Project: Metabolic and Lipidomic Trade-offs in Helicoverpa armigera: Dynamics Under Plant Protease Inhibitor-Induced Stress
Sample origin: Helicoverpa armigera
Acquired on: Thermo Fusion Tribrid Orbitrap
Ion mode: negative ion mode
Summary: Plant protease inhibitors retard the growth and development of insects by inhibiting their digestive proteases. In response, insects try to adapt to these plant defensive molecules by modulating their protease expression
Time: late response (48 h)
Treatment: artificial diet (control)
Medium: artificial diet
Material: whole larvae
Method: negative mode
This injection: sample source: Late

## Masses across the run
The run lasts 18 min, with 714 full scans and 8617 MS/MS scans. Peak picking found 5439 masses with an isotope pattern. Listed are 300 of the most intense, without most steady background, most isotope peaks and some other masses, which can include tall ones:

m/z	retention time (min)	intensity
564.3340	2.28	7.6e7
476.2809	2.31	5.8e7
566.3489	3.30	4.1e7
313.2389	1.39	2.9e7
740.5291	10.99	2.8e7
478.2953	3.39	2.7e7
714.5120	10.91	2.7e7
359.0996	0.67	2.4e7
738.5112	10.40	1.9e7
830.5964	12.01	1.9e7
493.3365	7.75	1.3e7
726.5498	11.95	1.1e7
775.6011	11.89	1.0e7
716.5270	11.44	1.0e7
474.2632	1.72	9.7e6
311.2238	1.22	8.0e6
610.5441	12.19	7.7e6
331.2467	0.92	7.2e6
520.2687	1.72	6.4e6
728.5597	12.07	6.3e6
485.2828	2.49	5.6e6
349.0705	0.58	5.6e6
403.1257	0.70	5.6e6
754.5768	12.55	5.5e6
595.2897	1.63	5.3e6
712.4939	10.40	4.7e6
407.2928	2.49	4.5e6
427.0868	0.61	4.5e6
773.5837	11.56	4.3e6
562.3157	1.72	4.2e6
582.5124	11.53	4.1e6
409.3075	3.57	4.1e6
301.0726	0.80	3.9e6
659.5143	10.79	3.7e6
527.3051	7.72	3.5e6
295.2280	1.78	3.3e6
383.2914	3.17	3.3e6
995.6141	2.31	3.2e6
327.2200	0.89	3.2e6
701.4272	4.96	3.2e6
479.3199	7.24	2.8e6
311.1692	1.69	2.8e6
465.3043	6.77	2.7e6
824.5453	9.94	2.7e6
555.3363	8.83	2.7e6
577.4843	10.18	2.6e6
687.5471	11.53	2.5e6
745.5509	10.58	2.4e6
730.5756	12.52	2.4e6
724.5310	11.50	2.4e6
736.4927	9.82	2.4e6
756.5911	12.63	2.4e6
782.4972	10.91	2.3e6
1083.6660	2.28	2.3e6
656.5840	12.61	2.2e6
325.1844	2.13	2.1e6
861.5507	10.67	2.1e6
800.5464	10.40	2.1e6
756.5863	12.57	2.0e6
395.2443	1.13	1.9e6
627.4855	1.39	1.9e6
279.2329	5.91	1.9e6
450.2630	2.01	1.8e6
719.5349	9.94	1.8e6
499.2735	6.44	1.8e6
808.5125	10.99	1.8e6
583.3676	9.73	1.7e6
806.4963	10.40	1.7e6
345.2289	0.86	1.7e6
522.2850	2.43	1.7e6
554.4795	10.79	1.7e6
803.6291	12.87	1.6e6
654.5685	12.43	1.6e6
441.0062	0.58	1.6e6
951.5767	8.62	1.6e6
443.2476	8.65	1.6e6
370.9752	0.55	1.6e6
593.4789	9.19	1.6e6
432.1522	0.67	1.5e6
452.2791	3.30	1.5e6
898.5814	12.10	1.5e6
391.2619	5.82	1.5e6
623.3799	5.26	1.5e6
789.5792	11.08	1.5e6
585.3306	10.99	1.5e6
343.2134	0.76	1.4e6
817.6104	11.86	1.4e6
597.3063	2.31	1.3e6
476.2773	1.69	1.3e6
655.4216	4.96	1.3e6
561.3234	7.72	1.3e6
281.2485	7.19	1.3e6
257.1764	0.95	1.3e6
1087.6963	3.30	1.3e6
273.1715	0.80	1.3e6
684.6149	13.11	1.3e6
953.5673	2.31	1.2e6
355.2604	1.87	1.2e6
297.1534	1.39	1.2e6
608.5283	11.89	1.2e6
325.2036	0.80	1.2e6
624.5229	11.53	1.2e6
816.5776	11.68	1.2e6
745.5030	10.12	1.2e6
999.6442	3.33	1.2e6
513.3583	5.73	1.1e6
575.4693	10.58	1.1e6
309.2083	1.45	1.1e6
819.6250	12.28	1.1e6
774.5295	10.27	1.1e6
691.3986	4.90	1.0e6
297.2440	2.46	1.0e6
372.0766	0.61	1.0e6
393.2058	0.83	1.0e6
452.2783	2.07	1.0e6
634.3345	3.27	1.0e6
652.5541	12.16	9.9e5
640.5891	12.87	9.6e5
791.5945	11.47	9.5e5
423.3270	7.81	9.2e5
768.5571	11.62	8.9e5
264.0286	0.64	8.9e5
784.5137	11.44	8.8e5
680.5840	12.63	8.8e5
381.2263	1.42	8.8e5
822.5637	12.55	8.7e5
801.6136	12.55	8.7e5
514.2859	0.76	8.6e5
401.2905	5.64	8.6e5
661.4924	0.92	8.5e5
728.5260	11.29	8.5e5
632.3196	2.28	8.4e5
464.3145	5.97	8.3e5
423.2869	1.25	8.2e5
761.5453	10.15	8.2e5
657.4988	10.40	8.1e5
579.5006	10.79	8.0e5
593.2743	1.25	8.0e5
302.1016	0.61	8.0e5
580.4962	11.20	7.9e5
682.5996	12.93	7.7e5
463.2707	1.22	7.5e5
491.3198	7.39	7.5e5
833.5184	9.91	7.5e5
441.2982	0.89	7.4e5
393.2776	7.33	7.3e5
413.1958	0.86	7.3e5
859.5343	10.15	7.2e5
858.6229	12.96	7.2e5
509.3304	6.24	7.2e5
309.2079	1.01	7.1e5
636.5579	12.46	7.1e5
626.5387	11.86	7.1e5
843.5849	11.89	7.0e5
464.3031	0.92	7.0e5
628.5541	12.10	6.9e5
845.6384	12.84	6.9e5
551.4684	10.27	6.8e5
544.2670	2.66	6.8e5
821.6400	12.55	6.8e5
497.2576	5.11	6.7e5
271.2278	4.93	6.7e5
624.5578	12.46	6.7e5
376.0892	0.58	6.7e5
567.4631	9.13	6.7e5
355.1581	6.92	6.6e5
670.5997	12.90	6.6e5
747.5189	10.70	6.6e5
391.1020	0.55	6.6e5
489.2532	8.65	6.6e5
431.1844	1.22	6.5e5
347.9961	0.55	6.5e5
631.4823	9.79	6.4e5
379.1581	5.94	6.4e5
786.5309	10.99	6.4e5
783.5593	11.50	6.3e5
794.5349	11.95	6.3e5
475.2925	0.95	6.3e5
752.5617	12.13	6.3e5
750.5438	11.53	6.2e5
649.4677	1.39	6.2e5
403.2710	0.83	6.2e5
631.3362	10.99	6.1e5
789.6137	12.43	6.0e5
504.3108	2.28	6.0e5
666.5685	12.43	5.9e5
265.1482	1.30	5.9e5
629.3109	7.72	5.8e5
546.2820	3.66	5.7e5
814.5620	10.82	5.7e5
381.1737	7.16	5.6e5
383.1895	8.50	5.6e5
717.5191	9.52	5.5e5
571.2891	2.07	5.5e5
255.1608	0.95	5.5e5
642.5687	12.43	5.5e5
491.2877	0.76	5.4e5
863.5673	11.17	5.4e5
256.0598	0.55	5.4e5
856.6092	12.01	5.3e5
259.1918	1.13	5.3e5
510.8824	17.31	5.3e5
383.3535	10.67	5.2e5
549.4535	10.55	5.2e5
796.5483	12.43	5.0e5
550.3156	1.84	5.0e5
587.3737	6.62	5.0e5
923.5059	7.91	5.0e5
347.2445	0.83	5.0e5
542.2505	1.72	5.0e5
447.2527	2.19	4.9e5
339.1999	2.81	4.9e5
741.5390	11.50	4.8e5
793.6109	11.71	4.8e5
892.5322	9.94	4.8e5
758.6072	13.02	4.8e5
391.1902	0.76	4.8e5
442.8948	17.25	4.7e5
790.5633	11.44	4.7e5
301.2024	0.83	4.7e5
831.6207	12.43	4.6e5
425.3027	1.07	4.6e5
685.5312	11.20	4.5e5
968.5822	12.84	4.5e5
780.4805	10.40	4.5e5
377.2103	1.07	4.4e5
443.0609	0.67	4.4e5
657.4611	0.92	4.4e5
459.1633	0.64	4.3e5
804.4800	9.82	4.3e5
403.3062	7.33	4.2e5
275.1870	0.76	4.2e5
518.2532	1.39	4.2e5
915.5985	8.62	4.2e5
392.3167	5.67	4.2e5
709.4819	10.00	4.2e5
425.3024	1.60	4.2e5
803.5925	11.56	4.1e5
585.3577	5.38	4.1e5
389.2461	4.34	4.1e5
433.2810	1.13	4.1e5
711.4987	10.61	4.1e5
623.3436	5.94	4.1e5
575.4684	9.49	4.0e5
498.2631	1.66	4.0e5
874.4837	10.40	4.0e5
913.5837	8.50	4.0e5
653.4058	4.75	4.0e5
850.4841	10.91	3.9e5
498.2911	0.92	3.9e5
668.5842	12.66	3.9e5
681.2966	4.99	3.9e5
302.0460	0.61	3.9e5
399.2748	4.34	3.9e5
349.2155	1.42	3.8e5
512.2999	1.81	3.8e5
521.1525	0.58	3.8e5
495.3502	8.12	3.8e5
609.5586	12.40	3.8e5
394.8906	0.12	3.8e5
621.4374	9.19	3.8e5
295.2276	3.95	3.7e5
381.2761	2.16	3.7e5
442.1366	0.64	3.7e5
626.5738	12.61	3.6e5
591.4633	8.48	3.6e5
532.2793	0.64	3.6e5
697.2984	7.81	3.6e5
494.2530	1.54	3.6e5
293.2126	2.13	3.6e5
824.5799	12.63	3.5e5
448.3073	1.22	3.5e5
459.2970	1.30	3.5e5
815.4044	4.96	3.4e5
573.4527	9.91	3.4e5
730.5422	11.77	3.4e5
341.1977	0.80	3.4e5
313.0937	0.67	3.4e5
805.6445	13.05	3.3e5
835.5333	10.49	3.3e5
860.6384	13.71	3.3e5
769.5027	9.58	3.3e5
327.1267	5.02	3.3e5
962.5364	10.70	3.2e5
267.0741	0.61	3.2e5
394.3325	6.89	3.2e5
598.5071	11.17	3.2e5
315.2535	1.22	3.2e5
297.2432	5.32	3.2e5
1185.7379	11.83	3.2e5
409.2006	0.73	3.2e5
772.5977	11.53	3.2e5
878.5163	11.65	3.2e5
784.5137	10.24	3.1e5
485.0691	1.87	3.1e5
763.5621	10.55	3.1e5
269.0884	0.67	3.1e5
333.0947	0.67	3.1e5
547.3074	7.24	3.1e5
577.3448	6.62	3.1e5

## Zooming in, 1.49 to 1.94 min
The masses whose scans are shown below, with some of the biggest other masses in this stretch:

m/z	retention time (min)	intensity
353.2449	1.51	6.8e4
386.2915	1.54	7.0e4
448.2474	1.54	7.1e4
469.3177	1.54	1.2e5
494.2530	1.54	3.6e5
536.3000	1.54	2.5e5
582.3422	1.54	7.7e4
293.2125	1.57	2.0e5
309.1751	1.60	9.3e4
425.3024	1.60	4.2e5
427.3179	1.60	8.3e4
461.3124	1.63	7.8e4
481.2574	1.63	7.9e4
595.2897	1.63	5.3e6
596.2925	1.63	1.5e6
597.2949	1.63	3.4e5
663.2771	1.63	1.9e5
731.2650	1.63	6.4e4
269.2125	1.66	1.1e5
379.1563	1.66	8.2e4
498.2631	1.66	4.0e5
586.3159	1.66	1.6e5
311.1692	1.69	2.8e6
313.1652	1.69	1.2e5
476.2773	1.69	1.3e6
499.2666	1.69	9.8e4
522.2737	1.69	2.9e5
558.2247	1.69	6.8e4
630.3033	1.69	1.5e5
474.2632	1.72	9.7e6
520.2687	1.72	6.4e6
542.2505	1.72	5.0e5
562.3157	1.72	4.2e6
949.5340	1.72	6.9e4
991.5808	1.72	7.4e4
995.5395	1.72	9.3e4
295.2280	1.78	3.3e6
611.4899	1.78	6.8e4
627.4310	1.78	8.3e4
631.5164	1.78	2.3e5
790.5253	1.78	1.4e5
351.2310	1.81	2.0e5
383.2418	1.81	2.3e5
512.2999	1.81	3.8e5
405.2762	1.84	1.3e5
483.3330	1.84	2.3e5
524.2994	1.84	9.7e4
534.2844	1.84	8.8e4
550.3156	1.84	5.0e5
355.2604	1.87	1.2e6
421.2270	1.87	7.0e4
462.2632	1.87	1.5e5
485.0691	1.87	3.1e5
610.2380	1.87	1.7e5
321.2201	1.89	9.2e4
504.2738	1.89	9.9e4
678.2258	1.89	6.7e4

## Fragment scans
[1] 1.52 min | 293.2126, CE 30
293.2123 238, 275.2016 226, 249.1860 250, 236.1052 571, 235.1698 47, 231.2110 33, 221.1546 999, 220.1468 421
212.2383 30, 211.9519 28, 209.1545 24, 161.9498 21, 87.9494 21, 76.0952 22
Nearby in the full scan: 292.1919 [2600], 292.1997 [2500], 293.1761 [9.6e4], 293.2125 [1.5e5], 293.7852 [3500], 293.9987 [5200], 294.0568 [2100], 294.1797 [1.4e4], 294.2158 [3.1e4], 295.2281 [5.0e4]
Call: Likely formula C18H30O3 ([M-H]-, ion C18H29O3-).
Peak formulas, by exact mass:
- 293.2123 C18H29O3- (precursor)
- 275.2016 C18H27O2- (loss of H2O)
- 249.1860 C16H25O2- (loss of C2H4O)
- 235.1698 C15H23O2- (loss of C3H6O)
- 221.1546 C14H21O2- (loss of C4H8O)
- 220.1468 C14H20O2-•

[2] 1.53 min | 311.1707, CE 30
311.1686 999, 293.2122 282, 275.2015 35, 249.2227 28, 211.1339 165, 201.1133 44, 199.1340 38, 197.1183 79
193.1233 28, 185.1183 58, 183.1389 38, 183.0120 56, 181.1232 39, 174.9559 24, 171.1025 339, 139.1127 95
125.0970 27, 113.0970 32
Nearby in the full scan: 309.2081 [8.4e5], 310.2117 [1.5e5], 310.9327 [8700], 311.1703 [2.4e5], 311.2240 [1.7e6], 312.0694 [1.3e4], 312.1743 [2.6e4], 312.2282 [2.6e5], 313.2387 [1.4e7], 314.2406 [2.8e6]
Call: Ion formula probably C17H27O3S-. The spectrum may be mixed.
Peak formulas, by exact mass:
- 311.1686 C17H27O3S- (precursor)
- 211.1339 C12H19O3- (loss of C5H8S)
- 199.1340 C11H19O3- (loss of C6H8S)
- 197.1183 C11H17O3- (loss of C6H10S)
- 193.1233 C12H17O2- (loss of C5H10OS)
- 185.1183 C10H17O3- (loss of C7H10S)
- 183.1389 C11H19O2- (loss of C6H8OS)
- 183.0120 C8H7O3S- (loss of C9H20)
- 181.1232 C11H17O2- (loss of C6H10OS)
- 171.1025 C9H15O3- (loss of C8H12S)
- 139.1127 C9H15O- (loss of C8H12O2S)
- 125.0970 C8H13O- (loss of C9H14O2S)
- 113.0970 C7H13O- (loss of C10H14O2S)

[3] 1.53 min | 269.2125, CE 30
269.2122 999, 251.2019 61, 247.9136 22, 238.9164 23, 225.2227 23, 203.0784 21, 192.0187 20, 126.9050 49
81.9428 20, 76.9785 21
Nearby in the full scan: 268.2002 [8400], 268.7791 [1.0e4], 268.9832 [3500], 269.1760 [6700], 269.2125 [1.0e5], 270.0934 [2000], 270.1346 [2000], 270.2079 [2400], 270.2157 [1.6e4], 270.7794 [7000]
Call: Ion formula C16H29O3-; adduct and structure open.

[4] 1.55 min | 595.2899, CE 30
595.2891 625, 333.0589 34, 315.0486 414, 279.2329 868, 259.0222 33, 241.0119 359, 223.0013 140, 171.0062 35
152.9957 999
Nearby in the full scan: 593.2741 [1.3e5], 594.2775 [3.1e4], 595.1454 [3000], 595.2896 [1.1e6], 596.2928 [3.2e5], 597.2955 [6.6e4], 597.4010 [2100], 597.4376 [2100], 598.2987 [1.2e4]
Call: Fragments are those of a lysophosphatidylinositol. Mass fits LPI 18:2, C27H49O12P, as [M-H]-. Double-bond position and branching are not determined.
Peak formulas, by exact mass:
- 595.2891 C27H48O12P- (precursor)
- 315.0486 C9H16O10P-
- 279.2329 C18H31O2-
- 241.0119 C6H10O8P-
- 223.0013 C6H8O7P-
- 152.9957 C3H6O5P-

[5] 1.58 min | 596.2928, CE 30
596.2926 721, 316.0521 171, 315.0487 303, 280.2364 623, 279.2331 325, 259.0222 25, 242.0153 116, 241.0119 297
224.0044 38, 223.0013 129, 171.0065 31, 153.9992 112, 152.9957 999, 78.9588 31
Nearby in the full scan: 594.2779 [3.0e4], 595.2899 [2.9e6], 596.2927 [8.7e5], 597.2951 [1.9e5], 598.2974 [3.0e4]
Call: Ion formula C27H48O12P-; adduct and structure open. Class: Glycerophospholipids. What was isolated is the M+1 isotope of that ion.

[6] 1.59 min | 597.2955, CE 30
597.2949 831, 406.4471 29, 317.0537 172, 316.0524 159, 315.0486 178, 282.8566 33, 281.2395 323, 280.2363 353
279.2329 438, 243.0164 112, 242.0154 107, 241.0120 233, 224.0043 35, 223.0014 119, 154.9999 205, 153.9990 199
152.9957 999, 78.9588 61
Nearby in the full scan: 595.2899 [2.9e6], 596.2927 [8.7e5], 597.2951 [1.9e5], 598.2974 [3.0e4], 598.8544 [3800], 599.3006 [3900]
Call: Tentatively the lipid LPI 18:2 (C27H49O12P, [M-H]-). What was isolated is the M+2 isotope of that ion.

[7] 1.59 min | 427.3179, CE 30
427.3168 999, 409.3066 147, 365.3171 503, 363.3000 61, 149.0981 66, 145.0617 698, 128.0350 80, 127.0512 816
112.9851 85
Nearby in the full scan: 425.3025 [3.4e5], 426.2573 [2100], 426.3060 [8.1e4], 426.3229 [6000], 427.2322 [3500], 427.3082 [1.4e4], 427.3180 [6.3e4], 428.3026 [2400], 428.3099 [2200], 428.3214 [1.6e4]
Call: Likely formula C23H44N2O5 ([M-H]-, ion C23H43N2O5-). Class: Carboxylic acids and derivatives.
Peak formulas, by exact mass:
- 427.3168 C23H43N2O5- (precursor)
- 409.3066 C23H41N2O4- (loss of H2O)
- 365.3171 C22H41N2O2- (loss of CH2O3)
- 363.3000 C22H39N2O2- (loss of CH2O2 + H2O)
- 149.0981 C10H13O-
- 145.0617 C5H9N2O3-
- 128.0350 C5H6NO3-
- 127.0512 C5H7N2O2-
Chance of each structure for C23H44N2O5 [M-H]-:
- CCCCCCC(O)CCCCCCCCCCC(=O)NC(CCC(N)=O)C(=O)O (in silico), p=7%
- CCCCCCCCC(O)CCCCCCCCC(=O)NC(CCC(N)=O)C(=O)O (in silico), p=3%
- none of these, p=90%

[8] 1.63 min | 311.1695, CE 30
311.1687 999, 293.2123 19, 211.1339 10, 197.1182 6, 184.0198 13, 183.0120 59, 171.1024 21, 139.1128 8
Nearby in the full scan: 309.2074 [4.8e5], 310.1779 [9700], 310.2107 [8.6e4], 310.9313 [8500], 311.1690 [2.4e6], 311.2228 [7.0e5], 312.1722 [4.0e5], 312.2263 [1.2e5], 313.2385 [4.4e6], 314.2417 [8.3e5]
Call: Likely formula C17H28O3S ([M-H]-, ion C17H27O3S-).
Peak formulas, by exact mass:
- 311.1687 C17H27O3S- (precursor)
- 211.1339 C12H19O3- (loss of C5H8S)
- 197.1182 C11H17O3- (loss of C6H10S)
- 184.0198 C8H8O3S-•
- 183.0120 C8H7O3S- (loss of C9H20)
- 171.1024 C9H15O3- (loss of C8H12S)
- 139.1128 C9H15O- (loss of C8H12O2S)
Chance of each structure for C17H28O3S [M-H]-:
- 4-undecan-2-ylbenzenesulfonic acid, CCCCCCCCCC(C)c1ccc(S(=O)(=O)O)cc1, p=8%
- 4-undecan-3-ylbenzenesulfonic acid, CCCCCCCCC(CC)c1ccc(S(=O)(=O)O)cc1, p=6%
- none of these, p=86%

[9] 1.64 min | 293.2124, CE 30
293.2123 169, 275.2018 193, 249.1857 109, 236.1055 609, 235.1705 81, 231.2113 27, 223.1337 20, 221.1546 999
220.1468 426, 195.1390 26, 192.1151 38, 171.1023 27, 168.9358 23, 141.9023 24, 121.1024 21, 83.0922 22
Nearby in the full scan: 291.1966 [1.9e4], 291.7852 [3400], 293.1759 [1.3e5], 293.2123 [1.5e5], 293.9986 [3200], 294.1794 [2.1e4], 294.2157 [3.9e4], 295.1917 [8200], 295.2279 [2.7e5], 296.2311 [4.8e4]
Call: Likely formula C18H30O3 ([M-H]-, ion C18H29O3-).
Peak formulas, by exact mass:
- 293.2123 C18H29O3- (precursor)
- 275.2018 C18H27O2- (loss of H2O)
- 249.1857 C16H25O2- (loss of C2H4O)
- 235.1705 C15H23O2- (loss of C3H6O)
- 221.1546 C14H21O2- (loss of C4H8O)
- 220.1468 C14H20O2-•

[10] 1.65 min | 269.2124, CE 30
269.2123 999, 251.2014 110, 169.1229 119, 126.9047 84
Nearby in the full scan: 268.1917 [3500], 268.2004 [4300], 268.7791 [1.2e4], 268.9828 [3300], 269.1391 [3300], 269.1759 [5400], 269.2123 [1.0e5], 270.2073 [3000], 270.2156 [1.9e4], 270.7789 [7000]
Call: Ion formula C16H29O3-; adduct and structure open. Class: Fatty Acyls.
Peak formulas, by exact mass:
- 269.2123 C16H29O3- (precursor)
- 251.2014 C16H27O2- (loss of H2O)
- 169.1229 C10H17O2- (loss of C6H12O)

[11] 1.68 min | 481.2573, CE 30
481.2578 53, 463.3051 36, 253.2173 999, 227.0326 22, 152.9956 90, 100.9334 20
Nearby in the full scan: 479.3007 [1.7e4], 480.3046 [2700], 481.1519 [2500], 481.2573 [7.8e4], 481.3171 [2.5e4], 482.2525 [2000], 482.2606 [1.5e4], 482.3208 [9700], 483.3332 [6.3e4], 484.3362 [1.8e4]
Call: [M-H]- of LPG 16:1, C22H43O9P (rule-based lipid annotation). The chain is known only by its carbons and double bonds.
Peak formulas, by exact mass:
- 481.2578 C22H42O9P- (precursor)
- 253.2173 C16H29O2-
- 152.9956 C3H6O5P-

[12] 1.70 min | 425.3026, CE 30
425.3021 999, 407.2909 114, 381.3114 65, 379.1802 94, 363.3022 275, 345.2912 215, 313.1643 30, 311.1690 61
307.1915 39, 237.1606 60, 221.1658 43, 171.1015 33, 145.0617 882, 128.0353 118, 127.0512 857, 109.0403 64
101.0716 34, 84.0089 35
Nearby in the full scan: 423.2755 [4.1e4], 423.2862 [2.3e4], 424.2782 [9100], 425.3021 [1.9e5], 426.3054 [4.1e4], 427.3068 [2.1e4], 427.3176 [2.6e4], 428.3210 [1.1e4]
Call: Likely formula C23H42N2O5 ([M-H]-, ion C23H41N2O5-). Class: Carboxylic acids and derivatives.
Peak formulas, by exact mass:
- 425.3021 C23H41N2O5- (precursor)
- 407.2909 C23H39N2O4- (loss of H2O)
- 381.3114 C22H41N2O3- (loss of CO2)
- 363.3022 C22H39N2O2- (loss of CH2O3)
- 345.2912 C22H37N2O- (loss of CH4O4)
- 307.1915 C18H27O4- (loss of C5H14N2O)
- 237.1606 C13H21N2O2- (loss of C10H20O3)
- 221.1658 C13H21N2O-
- 145.0617 C5H9N2O3-
- 128.0353 C5H6NO3-
- 127.0512 C5H7N2O2-
- 109.0403 C5H5N2O-
Chance of each structure for C23H42N2O5 [M-H]-:
- CCCCCCCCC1OC1CCCCCCCC(=O)NC(CCC(N)=O)C(=O)O (in silico), p=5%
- none of these, p=95%

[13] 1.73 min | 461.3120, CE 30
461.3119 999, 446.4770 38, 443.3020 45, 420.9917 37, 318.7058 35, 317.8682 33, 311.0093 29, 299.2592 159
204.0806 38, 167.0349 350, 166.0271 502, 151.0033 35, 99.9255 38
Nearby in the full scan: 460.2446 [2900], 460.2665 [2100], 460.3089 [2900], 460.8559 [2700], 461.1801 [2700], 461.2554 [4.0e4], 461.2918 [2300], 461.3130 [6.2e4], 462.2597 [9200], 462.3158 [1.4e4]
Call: Likely formula C24H46O8 ([M-H]-, ion C24H45O8-). Class: Fatty Acyls.
Peak formulas, by exact mass:
- 461.3119 C24H45O8- (precursor)
- 443.3020 C24H43O7- (loss of H2O)
- 299.2592 C18H35O3- (loss of C6H10O5)
- 167.0349 C8H7O4-
- 166.0271 C8H6O4-•

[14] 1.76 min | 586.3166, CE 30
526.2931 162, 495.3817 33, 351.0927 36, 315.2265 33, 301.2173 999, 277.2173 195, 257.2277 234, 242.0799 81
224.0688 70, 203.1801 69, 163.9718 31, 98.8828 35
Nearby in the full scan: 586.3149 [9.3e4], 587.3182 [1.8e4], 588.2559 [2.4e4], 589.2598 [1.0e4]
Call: LPC 20:5, C28H48NO7P, [M+HCOO]-; lysophosphatidylcholine by its class-specific fragments.
Peak formulas, by exact mass:
- 526.2931 C27H45NO7P- (loss of C2H4O2)
- 301.2173 C20H29O2-
- 277.2173 C18H29O2-
- 257.2277 C19H29-
- 242.0799 C7H17NO6P-
- 224.0688 C7H15NO5P-
- 203.1801 C15H23-

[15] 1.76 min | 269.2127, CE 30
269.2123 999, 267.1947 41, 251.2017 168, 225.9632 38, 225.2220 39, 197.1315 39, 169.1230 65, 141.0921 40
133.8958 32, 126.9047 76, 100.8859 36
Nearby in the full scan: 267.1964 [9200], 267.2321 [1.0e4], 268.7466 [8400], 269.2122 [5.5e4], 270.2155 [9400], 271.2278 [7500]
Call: Ion formula C16H29O3-; adduct and structure open.
Peak formulas, by exact mass:
- 269.2123 C16H29O3- (precursor)
- 251.2017 C16H27O2- (loss of H2O)
- 225.2220 C15H29O- (loss of CO2)
- 169.1230 C10H17O2- (loss of C6H12O)
- 141.0921 C8H13O2- (loss of C8H16O)

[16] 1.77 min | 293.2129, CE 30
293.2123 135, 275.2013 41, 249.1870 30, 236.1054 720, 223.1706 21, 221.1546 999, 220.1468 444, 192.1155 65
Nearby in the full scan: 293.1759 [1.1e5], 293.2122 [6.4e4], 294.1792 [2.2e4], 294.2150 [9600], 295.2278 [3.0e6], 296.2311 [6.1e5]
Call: Likely formula C18H30O3 ([M-H]-, ion C18H29O3-).
Peak formulas, by exact mass:
- 293.2123 C18H29O3- (precursor)
- 275.2013 C18H27O2- (loss of H2O)
- 221.1546 C14H21O2- (loss of C4H8O)
- 220.1468 C14H20O2-•

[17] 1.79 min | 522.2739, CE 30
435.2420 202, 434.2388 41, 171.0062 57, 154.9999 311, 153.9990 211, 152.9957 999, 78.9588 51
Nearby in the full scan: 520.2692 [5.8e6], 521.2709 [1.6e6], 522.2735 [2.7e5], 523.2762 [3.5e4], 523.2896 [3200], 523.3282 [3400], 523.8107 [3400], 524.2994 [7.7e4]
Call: Formula candidates: C24H46NO7P2- 0.37.

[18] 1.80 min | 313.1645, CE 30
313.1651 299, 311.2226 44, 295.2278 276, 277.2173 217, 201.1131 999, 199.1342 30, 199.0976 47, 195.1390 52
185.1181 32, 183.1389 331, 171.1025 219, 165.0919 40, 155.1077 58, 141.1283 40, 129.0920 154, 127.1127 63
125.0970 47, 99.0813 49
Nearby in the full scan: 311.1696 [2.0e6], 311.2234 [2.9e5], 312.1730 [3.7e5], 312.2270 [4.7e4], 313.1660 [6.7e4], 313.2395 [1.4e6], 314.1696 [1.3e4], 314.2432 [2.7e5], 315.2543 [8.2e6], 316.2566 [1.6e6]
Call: Ion formula probably C16H25O6-. The spectrum may be mixed.
Peak formulas, by exact mass:
- 313.1651 C16H25O6- (precursor)
- 201.1131 C10H17O4- (loss of C6H8O2)
- 199.0976 C10H15O4- (loss of C6H10O2)
- 195.1390 C12H19O2- (loss of C4H6O4)
- 183.1389 C11H19O2- (loss of C5H6O4)
- 171.1025 C9H15O3- (loss of C7H10O3)
- 155.1077 C9H15O2- (loss of C7H10O4)
- 141.1283 C9H17O- (loss of C7H8O5)
- 129.0920 C7H13O2- (loss of C9H12O4)
- 127.1127 C8H15O- (loss of C8H10O5)
- 125.0970 C8H13O- (loss of C8H12O5)
- 99.0813 C6H11O-

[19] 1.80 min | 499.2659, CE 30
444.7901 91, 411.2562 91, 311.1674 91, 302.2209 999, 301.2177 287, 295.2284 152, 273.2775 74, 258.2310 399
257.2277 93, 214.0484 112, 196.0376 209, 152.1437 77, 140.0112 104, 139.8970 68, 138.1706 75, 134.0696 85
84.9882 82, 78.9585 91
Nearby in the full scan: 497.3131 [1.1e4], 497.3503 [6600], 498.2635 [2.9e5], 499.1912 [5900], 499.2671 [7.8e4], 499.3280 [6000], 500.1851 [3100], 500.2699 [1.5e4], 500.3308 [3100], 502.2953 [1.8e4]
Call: Ion formula probably C25H41NO7P-. What was isolated is the M+1 isotope of that ion.

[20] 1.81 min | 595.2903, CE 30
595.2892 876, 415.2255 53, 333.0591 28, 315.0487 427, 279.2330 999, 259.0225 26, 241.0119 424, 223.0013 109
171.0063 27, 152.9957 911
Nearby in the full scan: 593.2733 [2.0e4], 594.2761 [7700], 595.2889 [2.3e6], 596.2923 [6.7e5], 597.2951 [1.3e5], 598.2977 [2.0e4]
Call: [M-H]- of LPI 18:2, C27H49O12P (rule-based lipid annotation). Double-bond position and branching are not determined.
Peak formulas, by exact mass:
- 595.2892 C27H48O12P- (precursor)
- 415.2255 C21H36O6P- (loss of C6H12O6)
- 315.0487 C9H16O10P-
- 279.2330 C18H31O2-
- 241.0119 C6H10O8P-
- 223.0013 C6H8O7P-
- 152.9957 C3H6O5P-

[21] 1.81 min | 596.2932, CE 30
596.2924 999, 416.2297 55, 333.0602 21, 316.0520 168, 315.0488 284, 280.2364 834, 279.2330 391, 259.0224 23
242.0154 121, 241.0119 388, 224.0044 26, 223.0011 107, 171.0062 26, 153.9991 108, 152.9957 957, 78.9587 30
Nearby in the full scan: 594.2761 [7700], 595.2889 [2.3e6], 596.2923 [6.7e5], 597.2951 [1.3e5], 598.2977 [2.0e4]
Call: Ion formula C27H48O12P-; adduct and structure open. What was isolated is the M+1 isotope of that ion.

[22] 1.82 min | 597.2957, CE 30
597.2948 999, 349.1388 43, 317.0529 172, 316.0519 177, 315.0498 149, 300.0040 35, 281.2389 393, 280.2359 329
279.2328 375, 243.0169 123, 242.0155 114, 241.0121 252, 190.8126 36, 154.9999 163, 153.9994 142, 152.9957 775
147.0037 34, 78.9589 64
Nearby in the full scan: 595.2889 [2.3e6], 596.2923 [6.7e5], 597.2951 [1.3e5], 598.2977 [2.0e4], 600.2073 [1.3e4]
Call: Ion formula probably C27H48O12P-. What was isolated is the M+2 isotope of that ion.

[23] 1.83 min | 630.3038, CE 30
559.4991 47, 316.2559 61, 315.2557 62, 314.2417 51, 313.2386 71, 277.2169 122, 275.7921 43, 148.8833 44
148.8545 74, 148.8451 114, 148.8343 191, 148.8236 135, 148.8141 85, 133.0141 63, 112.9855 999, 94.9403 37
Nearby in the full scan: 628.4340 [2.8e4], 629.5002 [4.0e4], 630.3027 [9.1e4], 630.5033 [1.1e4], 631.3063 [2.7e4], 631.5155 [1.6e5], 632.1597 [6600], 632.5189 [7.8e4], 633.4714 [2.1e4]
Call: Ion formula C28H50NNaO11P-; adduct and structure open. Another ion of the same compound would help confirm this.
Peak formulas, by exact mass:
- 315.2557 C18H35O4-
- 313.2386 C18H33O4-
- 277.2169 C18H29O2-
- 133.0141 C4H5O5-
- 112.9855 C2H2NaO4-

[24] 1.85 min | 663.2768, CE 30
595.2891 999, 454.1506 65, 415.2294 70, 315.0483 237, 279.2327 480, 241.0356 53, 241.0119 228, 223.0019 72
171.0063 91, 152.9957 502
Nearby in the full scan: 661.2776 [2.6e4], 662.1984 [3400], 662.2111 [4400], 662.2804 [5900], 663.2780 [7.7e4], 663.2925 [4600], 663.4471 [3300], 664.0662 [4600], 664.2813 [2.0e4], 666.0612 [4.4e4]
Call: This mass peaks at the same time as that of scan 4, and together they fit one molecule, C27H49O12P, as [M-H]- there and [M-H+HCOONa]- here. Tentatively the lipid LPI 18:2 (C27H49O12P, [M-H+HCOONa]-). Another ion of the same compound would help confirm this.
Peak formulas, by exact mass:
- 415.2294 C19H36NaO8-
- 279.2327 C18H31O2-
- 241.0356 C10H9O7-

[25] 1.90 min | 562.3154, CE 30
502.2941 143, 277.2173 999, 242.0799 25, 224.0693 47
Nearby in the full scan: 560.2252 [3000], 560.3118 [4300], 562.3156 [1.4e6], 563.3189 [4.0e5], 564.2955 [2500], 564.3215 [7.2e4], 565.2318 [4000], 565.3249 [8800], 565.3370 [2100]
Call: Fragments are those of a lysophosphatidylcholine. Mass fits LPC 18:3, C26H48NO7P, as [M+HCOO]-.
Peak formulas, by exact mass:
- 502.2941 C25H45NO7P- (loss of C2H4O2)
- 277.2173 C18H29O2-
- 224.0693 C7H15NO5P-

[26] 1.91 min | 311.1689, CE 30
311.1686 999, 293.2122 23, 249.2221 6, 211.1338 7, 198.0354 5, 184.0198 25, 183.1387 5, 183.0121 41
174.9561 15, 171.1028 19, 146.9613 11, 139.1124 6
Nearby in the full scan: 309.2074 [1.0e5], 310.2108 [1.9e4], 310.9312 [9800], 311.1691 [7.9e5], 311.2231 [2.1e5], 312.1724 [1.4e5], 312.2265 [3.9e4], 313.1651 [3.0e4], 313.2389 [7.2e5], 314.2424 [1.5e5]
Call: Likely formula C17H28O3S ([M-H]-, ion C17H27O3S-). Class: Benzene and substituted derivatives.
Peak formulas, by exact mass:
- 311.1686 C17H27O3S- (precursor)
- 211.1338 C12H19O3- (loss of C5H8S)
- 198.0354 C9H10O3S-•
- 184.0198 C8H8O3S-•
- 183.1387 C11H19O2- (loss of C6H8OS)
- 183.0121 C8H7O3S- (loss of C9H20)
- 171.1028 C9H15O3- (loss of C8H12S)
- 139.1124 C9H15O- (loss of C8H12O2S)
Chance of each structure for C17H28O3S [M-H]-:
- 4-undecan-2-ylbenzenesulfonic acid, CCCCCCCCCC(C)c1ccc(S(=O)(=O)O)cc1, p=8%
- 4-undecan-3-ylbenzenesulfonic acid, CCCCCCCCC(CC)c1ccc(S(=O)(=O)O)cc1, p=6%
- none of these, p=86%

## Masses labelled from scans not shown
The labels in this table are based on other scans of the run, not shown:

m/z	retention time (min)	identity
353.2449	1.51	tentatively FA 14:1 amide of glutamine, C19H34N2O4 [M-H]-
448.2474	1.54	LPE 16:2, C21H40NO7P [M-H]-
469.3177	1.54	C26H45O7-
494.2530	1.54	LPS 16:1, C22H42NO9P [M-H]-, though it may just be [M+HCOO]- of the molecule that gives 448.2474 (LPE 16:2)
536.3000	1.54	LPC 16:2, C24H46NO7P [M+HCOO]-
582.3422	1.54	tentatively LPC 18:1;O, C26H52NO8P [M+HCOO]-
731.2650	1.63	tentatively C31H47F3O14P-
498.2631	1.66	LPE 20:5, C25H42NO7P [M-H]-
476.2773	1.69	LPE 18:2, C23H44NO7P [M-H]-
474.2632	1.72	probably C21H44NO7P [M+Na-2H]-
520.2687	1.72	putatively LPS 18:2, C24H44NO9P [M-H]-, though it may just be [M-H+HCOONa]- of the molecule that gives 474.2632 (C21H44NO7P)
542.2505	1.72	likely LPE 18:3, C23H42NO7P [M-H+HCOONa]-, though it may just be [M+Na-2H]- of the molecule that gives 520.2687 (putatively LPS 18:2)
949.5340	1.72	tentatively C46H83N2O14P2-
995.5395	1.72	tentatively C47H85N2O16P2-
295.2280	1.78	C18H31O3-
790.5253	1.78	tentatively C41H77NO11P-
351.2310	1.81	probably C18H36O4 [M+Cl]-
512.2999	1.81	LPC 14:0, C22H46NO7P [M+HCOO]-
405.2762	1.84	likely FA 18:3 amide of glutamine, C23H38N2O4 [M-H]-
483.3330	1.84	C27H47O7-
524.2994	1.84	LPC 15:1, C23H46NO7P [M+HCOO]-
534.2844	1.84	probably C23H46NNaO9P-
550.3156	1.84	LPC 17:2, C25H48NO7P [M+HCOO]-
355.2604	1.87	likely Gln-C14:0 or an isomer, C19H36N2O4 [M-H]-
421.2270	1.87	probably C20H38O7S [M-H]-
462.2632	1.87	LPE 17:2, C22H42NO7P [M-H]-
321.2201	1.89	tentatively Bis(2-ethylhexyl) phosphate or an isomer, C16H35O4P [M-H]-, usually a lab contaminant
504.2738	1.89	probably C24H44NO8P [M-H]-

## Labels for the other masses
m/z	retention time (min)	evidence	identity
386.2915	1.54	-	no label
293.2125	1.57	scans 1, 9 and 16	probably C18H30O3 [M-H]-
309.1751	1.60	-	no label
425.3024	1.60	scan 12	probably C23H42N2O5 [M-H]-
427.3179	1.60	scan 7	probably C23H44N2O5 [M-H]-
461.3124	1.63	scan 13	probably C24H46O8 [M-H]-
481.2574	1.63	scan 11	LPG 16:1, C22H43O9P [M-H]-
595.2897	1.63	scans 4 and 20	LPI 18:2, C27H49O12P [M-H]-
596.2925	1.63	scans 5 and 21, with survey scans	probably an isotope peak of 595.2897
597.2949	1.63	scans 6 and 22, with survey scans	probably an isotope peak of 595.2897
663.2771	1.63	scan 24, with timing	probably [M-H+HCOONa]- of the molecule that gives 595.2897 (LPI 18:2)
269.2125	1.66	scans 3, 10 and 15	probably C16H29O3-
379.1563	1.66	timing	probably [M-H+HCOONa]- of the molecule that gives 311.1692 (C17H28O3S)
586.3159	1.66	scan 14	LPC 20:5, C28H48NO7P [M+HCOO]-
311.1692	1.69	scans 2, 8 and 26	probably C17H28O3S [M-H]-
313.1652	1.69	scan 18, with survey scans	probably an isotope peak of 311.1692, and not the ion that its scan alone suggests
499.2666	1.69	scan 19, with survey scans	probably an isotope peak of 498.2631
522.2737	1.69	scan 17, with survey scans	probably an isotope peak of 520.2687
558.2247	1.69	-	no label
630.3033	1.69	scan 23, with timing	probably [M+HCOO+HCOONa]- of the molecule that gives 562.3157 (LPC 18:3)
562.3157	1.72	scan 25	LPC 18:3, C26H48NO7P [M+HCOO]-
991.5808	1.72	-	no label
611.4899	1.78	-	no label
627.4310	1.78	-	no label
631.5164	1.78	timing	probably [2M-H]- of the molecule that gives 351.2310 (C18H36O4)
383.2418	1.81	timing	probably [M-H+HCOONa]- of the molecule that gives 351.2310 (C18H36O4)
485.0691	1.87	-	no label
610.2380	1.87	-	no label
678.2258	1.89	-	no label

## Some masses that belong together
- At 1.63 min, 2 masses probably come from one molecule, LPI 18:2 (C27H49O12P): 595.2897 [M-H]- and 663.2771 [M-H+HCOONa]-.
- At 1.69 min, 2 masses probably come from one molecule, C17H28O3S: 311.1692 [M-H]- and 379.1563 [M-H+HCOONa]-.
- At 1.72 min, 2 masses probably come from one molecule, LPC 18:3 (C26H48NO7P): 562.3157 [M+HCOO]- and 630.3033 [M+HCOO+HCOONa]-.
- At 1.81 min, 3 masses probably come from one molecule, C18H36O4: 351.2310 [M+Cl]-, 383.2418 [M-H+HCOONa]- and 631.5164 [2M-H]-.